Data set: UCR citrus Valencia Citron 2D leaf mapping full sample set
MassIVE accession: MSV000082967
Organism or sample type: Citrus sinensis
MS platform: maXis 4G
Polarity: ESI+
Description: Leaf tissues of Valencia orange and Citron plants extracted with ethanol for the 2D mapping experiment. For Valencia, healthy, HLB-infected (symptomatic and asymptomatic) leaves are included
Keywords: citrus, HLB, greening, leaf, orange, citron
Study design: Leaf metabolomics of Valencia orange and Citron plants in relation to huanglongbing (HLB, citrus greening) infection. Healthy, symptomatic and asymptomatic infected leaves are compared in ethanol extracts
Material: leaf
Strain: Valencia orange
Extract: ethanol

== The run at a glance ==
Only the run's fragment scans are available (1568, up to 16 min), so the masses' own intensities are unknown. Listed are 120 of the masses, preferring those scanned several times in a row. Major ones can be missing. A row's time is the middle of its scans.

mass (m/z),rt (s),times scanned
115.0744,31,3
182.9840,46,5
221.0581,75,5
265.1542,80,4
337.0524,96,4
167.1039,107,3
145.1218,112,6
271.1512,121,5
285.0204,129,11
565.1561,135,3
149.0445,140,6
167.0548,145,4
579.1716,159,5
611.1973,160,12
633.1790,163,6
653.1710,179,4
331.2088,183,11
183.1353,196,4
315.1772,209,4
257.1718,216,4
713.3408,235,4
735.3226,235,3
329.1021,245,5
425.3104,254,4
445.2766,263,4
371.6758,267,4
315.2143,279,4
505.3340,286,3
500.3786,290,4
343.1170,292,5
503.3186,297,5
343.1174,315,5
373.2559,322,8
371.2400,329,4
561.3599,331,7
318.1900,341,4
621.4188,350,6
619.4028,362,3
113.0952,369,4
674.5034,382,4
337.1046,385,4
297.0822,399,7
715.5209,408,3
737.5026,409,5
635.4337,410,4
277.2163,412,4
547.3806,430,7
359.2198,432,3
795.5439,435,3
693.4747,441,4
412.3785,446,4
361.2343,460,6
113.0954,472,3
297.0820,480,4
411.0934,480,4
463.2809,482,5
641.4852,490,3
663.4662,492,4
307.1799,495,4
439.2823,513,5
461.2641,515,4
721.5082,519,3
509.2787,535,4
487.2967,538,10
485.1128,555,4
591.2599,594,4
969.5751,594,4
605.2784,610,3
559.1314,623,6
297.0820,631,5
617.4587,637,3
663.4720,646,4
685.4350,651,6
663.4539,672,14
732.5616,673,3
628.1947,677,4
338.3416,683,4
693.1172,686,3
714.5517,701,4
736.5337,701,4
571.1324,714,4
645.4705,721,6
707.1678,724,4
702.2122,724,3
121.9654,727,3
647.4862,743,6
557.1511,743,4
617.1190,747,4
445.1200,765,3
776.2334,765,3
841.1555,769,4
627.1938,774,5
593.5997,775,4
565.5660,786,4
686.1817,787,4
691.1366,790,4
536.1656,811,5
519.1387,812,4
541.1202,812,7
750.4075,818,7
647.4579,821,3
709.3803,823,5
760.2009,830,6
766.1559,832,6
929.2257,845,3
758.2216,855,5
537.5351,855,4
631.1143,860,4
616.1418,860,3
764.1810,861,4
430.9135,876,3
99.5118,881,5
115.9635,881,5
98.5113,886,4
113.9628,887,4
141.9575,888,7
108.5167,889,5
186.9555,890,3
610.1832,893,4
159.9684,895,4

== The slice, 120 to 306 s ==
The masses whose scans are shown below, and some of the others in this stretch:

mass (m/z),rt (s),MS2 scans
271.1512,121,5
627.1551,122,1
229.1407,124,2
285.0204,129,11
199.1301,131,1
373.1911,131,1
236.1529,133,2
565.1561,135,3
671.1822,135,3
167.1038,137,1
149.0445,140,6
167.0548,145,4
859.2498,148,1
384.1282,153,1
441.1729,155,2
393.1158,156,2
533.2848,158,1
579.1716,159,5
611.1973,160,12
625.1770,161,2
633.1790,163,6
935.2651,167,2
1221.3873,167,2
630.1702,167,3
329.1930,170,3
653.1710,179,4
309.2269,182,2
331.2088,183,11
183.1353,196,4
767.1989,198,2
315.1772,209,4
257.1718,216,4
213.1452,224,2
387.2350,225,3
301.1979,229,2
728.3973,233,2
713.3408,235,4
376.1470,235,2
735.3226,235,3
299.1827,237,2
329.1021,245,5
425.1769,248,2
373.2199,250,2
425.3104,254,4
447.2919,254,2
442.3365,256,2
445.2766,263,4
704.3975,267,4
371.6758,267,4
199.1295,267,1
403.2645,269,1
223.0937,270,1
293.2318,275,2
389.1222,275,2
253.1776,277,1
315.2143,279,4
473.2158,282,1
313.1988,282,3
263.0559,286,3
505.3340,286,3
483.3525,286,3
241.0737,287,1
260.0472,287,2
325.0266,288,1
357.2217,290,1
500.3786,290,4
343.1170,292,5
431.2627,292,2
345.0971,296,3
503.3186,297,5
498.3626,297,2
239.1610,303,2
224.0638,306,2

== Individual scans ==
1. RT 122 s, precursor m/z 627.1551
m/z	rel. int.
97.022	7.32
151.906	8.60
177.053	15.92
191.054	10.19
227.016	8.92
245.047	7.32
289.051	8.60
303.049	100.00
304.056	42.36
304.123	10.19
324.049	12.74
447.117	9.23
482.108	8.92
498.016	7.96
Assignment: Ion formula C27H31O17+; adduct and structure open. Estimated probability 0.99.
Peaks:
m/z 177.053 C10H9O3+
m/z 191.054 C7H11O6+
m/z 303.049 C15H11O7+
Ranked candidates for C27H30O17 [M+H]+:
O=c1c(OC2OC(CO)C(O)C(O)C2(O)C2OC(CO)C(O)C(O)C2O)c(-c2ccc(O)c(O)c2)oc2cc(O)cc(O)c12, p=0.05
Quercetin 3-O-sophoroside, O=c1c(OC2OC(CO)C(O)C(O)C2OC2OC(CO)C(O)C(O)C2O)c(-c2ccc(O)c(O)c2)oc2cc(O)cc(O)c12, p=0.04
q-Gal-glu, O=c1c(OC2OC(CO)C(O)C(O)C2O)c(-c2ccc(O)c(O)c2)oc2cc(OC3OC(CO)C(O)C(O)C3O)cc(O)c12, p=0.03
something else, p=0.88

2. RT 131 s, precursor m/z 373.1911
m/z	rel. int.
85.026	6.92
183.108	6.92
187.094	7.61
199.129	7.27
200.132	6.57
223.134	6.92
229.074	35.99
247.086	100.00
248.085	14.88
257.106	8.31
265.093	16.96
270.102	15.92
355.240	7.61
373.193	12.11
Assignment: Best ion formula, uncertain: C24H25N2O2+. Estimated probability 0.61.
Peaks:
m/z 229.074 C16H9N2+
m/z 247.086 C16H11N2O+
m/z 257.106 C18H13N2+
m/z 373.193 C24H25N2O2+ precursor

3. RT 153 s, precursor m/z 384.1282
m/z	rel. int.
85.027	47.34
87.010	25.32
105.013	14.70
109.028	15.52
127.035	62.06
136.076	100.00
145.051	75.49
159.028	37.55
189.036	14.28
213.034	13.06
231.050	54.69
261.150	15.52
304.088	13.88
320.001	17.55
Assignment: Best ion formula, uncertain: C17H22NO9+. Estimated probability 0.59.
Peaks:
m/z 109.028 C6H5O2+
m/z 136.076 C8H10NO+
m/z 159.028 C6H7O5+
m/z 231.050 C9H11O7+

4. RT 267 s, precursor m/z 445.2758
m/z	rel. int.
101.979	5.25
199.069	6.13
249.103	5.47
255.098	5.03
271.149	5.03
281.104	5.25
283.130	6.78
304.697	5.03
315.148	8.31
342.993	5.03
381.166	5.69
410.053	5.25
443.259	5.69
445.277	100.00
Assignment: Best ion formula, uncertain: C21H42NaO8+. Another ion of the same compound would help confirm this.

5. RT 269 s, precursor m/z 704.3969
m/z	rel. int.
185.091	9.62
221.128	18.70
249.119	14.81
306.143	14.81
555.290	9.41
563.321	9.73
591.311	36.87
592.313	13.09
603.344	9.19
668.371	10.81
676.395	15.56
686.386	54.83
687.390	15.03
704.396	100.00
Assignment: Ion C34H54N7O9+, likely [M+H]+ of C34H53N7O9; structure open. Estimated probability 0.86. Class: Carboxylic acids and derivatives.
Peaks:
m/z 185.091 C8H13N2O3+
m/z 221.128 C12H17N2O2+
m/z 249.119 C8H17N4O5+
m/z 603.344 C30H47N6O7+
m/z 668.371 C34H50N7O7+
m/z 686.386 C34H52N7O8+
m/z 704.396 C34H54N7O9+ precursor

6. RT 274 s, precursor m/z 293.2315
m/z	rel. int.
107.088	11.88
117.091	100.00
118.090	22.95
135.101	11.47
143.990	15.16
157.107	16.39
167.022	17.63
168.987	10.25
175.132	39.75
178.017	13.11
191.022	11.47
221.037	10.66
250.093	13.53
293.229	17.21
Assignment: Ion formula C15H33O5+; adduct and structure open. A better scan would help confirm this.

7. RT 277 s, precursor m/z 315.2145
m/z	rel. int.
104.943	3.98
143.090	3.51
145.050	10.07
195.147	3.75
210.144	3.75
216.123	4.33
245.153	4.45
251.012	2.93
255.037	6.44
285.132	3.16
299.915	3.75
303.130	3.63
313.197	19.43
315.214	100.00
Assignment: Ion formula C15H32NaO5+; adduct and structure open. Another ion of the same compound would help confirm this.

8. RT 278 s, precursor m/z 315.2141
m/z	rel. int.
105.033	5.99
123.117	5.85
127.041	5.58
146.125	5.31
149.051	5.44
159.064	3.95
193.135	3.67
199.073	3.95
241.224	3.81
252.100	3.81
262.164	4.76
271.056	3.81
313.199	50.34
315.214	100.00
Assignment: Best ion formula, uncertain: C15H32NaO5+. Another ion of the same compound would help confirm this.

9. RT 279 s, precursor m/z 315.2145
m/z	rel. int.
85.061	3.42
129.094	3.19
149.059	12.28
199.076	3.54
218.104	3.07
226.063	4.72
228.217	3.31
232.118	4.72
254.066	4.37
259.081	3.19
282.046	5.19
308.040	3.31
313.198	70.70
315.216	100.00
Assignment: Best ion formula, uncertain: C15H32NaO5+. Another ion of the same compound would help confirm this.

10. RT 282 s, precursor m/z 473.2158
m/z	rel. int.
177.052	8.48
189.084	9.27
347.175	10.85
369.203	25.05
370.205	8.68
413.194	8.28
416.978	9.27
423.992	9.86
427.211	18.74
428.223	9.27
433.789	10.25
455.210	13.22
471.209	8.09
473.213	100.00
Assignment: Best ion formula, uncertain: C26H33O8+.

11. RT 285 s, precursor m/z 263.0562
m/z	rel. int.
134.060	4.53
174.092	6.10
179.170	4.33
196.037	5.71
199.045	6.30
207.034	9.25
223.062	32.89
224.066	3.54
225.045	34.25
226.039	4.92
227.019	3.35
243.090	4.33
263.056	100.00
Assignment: Reads as siloxane background ion. Estimated probability 0.95.

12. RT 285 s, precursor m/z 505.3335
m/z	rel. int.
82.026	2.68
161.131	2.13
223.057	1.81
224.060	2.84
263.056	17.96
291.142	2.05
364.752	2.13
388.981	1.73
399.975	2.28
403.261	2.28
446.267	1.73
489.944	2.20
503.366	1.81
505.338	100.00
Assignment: Best ion formula, uncertain: C24H50NaO9+. Another ion of the same compound would help confirm this.

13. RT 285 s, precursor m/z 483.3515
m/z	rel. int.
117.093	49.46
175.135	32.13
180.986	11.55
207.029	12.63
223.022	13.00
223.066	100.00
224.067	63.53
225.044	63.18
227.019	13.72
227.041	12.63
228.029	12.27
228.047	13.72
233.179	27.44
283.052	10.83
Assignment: Ion formula C24H51O9+; adduct and structure open. A better scan would help confirm this. Some main peaks are unassigned, so the spectrum may be mixed.

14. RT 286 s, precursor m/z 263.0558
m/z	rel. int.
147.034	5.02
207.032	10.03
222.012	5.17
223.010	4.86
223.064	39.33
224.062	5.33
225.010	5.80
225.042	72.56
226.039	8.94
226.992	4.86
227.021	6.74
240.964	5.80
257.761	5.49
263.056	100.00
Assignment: Reads as siloxane background ion. Estimated probability 0.95.

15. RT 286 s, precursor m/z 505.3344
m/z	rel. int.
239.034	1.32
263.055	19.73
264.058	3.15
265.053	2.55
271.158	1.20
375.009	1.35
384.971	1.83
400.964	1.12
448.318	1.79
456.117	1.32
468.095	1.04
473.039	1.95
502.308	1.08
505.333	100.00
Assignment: Best ion formula, uncertain: C24H50NaO9+. Another ion of the same compound would help confirm this.

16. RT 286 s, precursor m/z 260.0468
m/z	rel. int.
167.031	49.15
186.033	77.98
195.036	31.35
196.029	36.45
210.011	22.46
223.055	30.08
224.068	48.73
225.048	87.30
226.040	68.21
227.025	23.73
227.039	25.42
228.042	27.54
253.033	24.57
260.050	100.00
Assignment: Best ion formula, uncertain: C12H10N3O2S+. A better scan would help confirm this. Some main peaks are unassigned, so the spectrum may be mixed.

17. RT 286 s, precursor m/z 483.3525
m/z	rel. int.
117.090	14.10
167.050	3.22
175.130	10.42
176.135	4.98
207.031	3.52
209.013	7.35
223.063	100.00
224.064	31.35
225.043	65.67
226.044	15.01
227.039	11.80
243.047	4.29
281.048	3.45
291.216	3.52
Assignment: Reads as siloxane background ion. Estimated probability 0.95.

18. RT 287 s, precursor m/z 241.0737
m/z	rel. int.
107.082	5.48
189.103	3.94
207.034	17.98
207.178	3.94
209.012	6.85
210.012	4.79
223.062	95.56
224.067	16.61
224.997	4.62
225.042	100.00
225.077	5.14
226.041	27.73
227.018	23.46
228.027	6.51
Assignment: Reads as siloxane background ion. Estimated probability 0.95.

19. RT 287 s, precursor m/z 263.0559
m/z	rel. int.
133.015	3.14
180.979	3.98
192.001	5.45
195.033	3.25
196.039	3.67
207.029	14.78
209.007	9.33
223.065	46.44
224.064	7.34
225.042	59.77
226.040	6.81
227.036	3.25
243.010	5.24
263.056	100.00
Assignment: Reads as siloxane background ion. Estimated probability 0.95.

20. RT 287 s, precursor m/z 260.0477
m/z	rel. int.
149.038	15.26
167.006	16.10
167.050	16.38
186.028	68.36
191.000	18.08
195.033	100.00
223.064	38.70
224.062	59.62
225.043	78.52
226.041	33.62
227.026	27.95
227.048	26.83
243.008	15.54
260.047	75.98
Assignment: Best ion formula, uncertain: C12H10N3O2S+. A better scan would help confirm this.

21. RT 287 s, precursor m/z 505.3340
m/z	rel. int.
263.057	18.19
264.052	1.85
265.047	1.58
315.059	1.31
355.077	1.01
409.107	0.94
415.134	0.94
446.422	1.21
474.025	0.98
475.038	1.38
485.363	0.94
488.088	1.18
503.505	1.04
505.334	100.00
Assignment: Best ion formula, uncertain: C24H50NaO9+. Another ion of the same compound would help confirm this.

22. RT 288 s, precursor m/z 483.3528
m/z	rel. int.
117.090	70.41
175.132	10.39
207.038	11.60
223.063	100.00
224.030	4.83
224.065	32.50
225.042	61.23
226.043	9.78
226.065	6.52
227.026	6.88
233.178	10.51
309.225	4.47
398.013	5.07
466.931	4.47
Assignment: Reads as siloxane background ion. Estimated probability 0.95.

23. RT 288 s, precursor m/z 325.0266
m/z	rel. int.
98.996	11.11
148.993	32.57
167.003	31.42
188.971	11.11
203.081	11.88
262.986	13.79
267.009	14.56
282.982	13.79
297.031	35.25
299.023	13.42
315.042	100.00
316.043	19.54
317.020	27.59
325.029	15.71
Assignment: Neutral losses: CO to 297.031, C6H8O6 to 148.993.

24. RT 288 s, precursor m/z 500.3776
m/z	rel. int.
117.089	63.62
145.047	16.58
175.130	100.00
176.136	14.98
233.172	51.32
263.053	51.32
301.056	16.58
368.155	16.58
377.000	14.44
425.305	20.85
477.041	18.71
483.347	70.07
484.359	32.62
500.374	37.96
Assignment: Best ion formula, uncertain: C24H54NO9+. A better scan would help confirm this. Some main peaks are unassigned, so the spectrum may be mixed.

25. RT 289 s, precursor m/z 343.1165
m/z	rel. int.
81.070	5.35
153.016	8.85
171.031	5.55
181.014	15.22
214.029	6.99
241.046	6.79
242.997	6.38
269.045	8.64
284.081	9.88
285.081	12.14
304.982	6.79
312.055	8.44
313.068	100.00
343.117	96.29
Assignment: Tentatively 6-Demethoxytangeretin, COc1ccc(-c2cc(=O)c3c(OC)cc(OC)c(OC)c3o2)cc1 or a related isomer (C19H18O6, [M+H]+). Estimated probability 0.58. Class: Flavonoids.
Peaks:
m/z 81.070 C6H9+
m/z 181.014 C8H5O5+
m/z 269.045 C15H9O5+
m/z 313.068 C17H13O6+
m/z 343.117 C19H19O6+ precursor
Ranked candidates for C19H18O6 [M+H]+:
6-Demethoxytangeretin, COc1ccc(-c2cc(=O)c3c(OC)cc(OC)c(OC)c3o2)cc1, p=0.42
Scutellarein tetramethyl ether, COc1ccc(-c2cc(=O)c3c(OC)c(OC)c(OC)cc3o2)cc1, p=0.04
something else, p=0.54

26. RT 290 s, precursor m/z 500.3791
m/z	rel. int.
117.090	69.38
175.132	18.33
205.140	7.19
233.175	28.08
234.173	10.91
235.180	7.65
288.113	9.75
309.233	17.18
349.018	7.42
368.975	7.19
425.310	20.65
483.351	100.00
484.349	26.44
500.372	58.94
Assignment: Neutral losses: NH3 to 483.351.

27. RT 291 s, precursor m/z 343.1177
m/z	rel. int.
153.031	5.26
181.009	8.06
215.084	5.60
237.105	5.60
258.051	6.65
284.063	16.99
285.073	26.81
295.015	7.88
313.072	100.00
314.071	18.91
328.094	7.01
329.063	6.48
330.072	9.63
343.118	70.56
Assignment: Ion C19H19O6+, likely [M+H]+ of C19H18O6; structure open. Estimated probability 0.84.
Peaks:
m/z 215.084 C17H11+
m/z 285.073 C16H13O5+
m/z 313.072 C17H13O6+
m/z 343.118 C19H19O6+ precursor

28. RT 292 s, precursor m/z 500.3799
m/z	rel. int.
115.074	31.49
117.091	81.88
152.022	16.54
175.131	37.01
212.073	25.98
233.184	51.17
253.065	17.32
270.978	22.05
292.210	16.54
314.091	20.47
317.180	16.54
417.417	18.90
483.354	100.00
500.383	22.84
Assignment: Ion formula C24H54NO9+; adduct and structure open. A better scan would help confirm this.

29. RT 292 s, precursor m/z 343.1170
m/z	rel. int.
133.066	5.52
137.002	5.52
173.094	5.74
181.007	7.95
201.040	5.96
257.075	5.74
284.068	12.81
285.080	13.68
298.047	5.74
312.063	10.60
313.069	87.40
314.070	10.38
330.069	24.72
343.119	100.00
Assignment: Ion C19H19O6+, likely [M+H]+ of C19H18O6; structure open. A better scan would help confirm this. Estimated probability 0.79.
Peaks:
m/z 201.040 C8H9O6+
m/z 313.069 C17H13O6+
m/z 343.119 C19H19O6+ precursor

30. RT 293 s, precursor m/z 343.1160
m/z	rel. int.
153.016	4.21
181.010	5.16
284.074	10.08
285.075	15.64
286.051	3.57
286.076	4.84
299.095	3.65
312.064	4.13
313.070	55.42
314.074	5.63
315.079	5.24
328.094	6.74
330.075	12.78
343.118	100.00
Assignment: Tentatively 6-Demethoxytangeretin, COc1ccc(-c2cc(=O)c3c(OC)cc(OC)c(OC)c3o2)cc1 or a related isomer (C19H18O6, [M+H]+). A better scan would help confirm this. Estimated probability 0.60.
Peaks:
m/z 285.075 C16H13O5+
m/z 313.070 C17H13O6+
m/z 343.118 C19H19O6+ precursor
Ranked candidates for C19H18O6 [M+H]+:
6-Demethoxytangeretin, COc1ccc(-c2cc(=O)c3c(OC)cc(OC)c(OC)c3o2)cc1, p=0.39
Scutellarein tetramethyl ether, COc1ccc(-c2cc(=O)c3c(OC)c(OC)c(OC)cc3o2)cc1, p=0.04
something else, p=0.57

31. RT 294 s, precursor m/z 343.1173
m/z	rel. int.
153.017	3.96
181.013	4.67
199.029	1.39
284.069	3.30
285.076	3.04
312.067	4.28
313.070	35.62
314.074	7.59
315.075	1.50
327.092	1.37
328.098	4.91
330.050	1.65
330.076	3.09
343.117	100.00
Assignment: Ion C19H19O6+, likely [M+H]+ of C19H18O6; structure open. A better scan would help confirm this. Estimated probability 0.76.
Peaks:
m/z 153.017 C7H5O4+
m/z 181.013 C8H5O5+
m/z 285.076 C16H13O5+
m/z 313.070 C17H13O6+
m/z 343.117 C19H19O6+ precursor

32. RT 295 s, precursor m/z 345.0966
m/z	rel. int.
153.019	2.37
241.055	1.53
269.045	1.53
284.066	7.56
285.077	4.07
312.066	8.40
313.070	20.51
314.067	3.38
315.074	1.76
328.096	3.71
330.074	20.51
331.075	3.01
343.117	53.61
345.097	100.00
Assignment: Ion formula C18H17O7+; adduct and structure open. A better scan would help confirm this.

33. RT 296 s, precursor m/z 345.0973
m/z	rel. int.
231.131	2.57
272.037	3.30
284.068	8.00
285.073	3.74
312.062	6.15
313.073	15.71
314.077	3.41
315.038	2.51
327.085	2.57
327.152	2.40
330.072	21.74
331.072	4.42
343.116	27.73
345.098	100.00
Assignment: Ion formula C18H17O7+; adduct and structure open. A better scan would help confirm this.

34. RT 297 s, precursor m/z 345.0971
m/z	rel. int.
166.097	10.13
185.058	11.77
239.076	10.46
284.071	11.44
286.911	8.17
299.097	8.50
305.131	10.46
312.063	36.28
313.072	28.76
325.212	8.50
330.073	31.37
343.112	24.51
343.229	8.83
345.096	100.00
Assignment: Ion C18H17O7+, likely [M+H]+ of C18H16O7; structure open.

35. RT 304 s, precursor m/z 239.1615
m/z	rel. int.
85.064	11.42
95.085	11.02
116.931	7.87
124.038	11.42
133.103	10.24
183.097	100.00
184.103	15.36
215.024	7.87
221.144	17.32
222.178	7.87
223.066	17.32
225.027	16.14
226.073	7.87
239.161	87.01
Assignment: Unassigned.

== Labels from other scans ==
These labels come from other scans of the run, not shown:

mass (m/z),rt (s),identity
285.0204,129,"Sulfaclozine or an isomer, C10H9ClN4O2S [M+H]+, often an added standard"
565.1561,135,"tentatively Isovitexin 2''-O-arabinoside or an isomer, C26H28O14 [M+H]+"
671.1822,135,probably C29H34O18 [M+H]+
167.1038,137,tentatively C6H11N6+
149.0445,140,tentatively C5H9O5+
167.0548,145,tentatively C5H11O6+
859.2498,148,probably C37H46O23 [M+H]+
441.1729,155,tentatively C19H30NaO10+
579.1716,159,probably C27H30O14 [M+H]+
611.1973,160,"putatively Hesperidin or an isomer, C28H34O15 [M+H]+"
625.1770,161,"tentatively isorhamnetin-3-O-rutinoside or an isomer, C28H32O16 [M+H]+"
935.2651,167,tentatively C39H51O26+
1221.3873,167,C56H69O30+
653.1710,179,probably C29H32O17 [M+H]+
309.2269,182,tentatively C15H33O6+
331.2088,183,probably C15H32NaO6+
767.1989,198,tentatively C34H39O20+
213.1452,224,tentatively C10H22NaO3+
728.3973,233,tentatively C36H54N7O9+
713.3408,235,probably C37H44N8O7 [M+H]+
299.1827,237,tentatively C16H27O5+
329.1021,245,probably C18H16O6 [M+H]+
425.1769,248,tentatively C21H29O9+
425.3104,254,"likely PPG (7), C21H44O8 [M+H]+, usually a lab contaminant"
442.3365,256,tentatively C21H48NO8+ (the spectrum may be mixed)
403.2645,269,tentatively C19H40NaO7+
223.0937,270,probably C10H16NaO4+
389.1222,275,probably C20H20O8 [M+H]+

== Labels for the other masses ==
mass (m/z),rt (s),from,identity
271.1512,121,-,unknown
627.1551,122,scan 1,C27H31O17+
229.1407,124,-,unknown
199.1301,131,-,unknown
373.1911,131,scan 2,tentatively C24H25N2O2+
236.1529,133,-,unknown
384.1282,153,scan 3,tentatively C17H22NO9+
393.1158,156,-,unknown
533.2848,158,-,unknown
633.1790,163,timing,probably [M+Na]+ of the molecule that gives 611.1973 (putatively Hesperidin or an isomer)
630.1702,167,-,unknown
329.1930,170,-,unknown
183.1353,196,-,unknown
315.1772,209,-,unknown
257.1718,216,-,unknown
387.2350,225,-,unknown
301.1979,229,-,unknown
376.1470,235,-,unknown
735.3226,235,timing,probably [M+Na]+ of the molecule that gives 713.3408 (C37H44N8O7)
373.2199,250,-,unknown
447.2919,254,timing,"probably [M+Na]+ of the molecule that gives 425.3104 (likely PPG (7)), usually a lab contaminant"
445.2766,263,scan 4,tentatively C21H42NaO8+
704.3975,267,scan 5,probably C34H53N7O9 [M+H]+
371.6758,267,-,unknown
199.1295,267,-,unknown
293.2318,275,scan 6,probably C15H33O5+
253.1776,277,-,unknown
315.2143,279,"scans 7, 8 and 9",probably C15H32NaO5+
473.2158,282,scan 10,tentatively C26H33O8+
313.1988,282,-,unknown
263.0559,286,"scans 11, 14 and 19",probably a siloxane background ion
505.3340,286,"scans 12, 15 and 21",tentatively C24H50NaO9+
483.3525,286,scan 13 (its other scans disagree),probably C24H51O9+ (the spectrum may be mixed)
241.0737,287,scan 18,probably a siloxane background ion
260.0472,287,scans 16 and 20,tentatively C12H10N3O2S+ (the spectrum may be mixed)
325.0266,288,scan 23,unknown
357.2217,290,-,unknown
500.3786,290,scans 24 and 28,tentatively C24H54NO9+ (the spectrum may be mixed)
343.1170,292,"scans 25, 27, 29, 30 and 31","tentatively 6-Demethoxytangeretin or an isomer, C19H18O6 [M+H]+"
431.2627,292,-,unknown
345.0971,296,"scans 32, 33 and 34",probably C18H16O7 [M+H]+
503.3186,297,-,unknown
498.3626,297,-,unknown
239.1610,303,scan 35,unknown
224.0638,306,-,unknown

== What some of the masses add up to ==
- At 160 s, 2 masses probably come from one molecule, putatively Hesperidin or an isomer (C28H34O15): 611.1973 [M+H]+ and 633.1790 [M+Na]+.
- At 235 s, 2 masses probably come from one molecule, C37H44N8O7: 713.3408 [M+H]+ and 735.3226 [M+Na]+.
- At 254 s, 2 masses probably come from one molecule, likely PPG (7) (C21H44O8), usually a lab contaminant: 425.3104 [M+H]+ and 447.2919 [M+Na]+.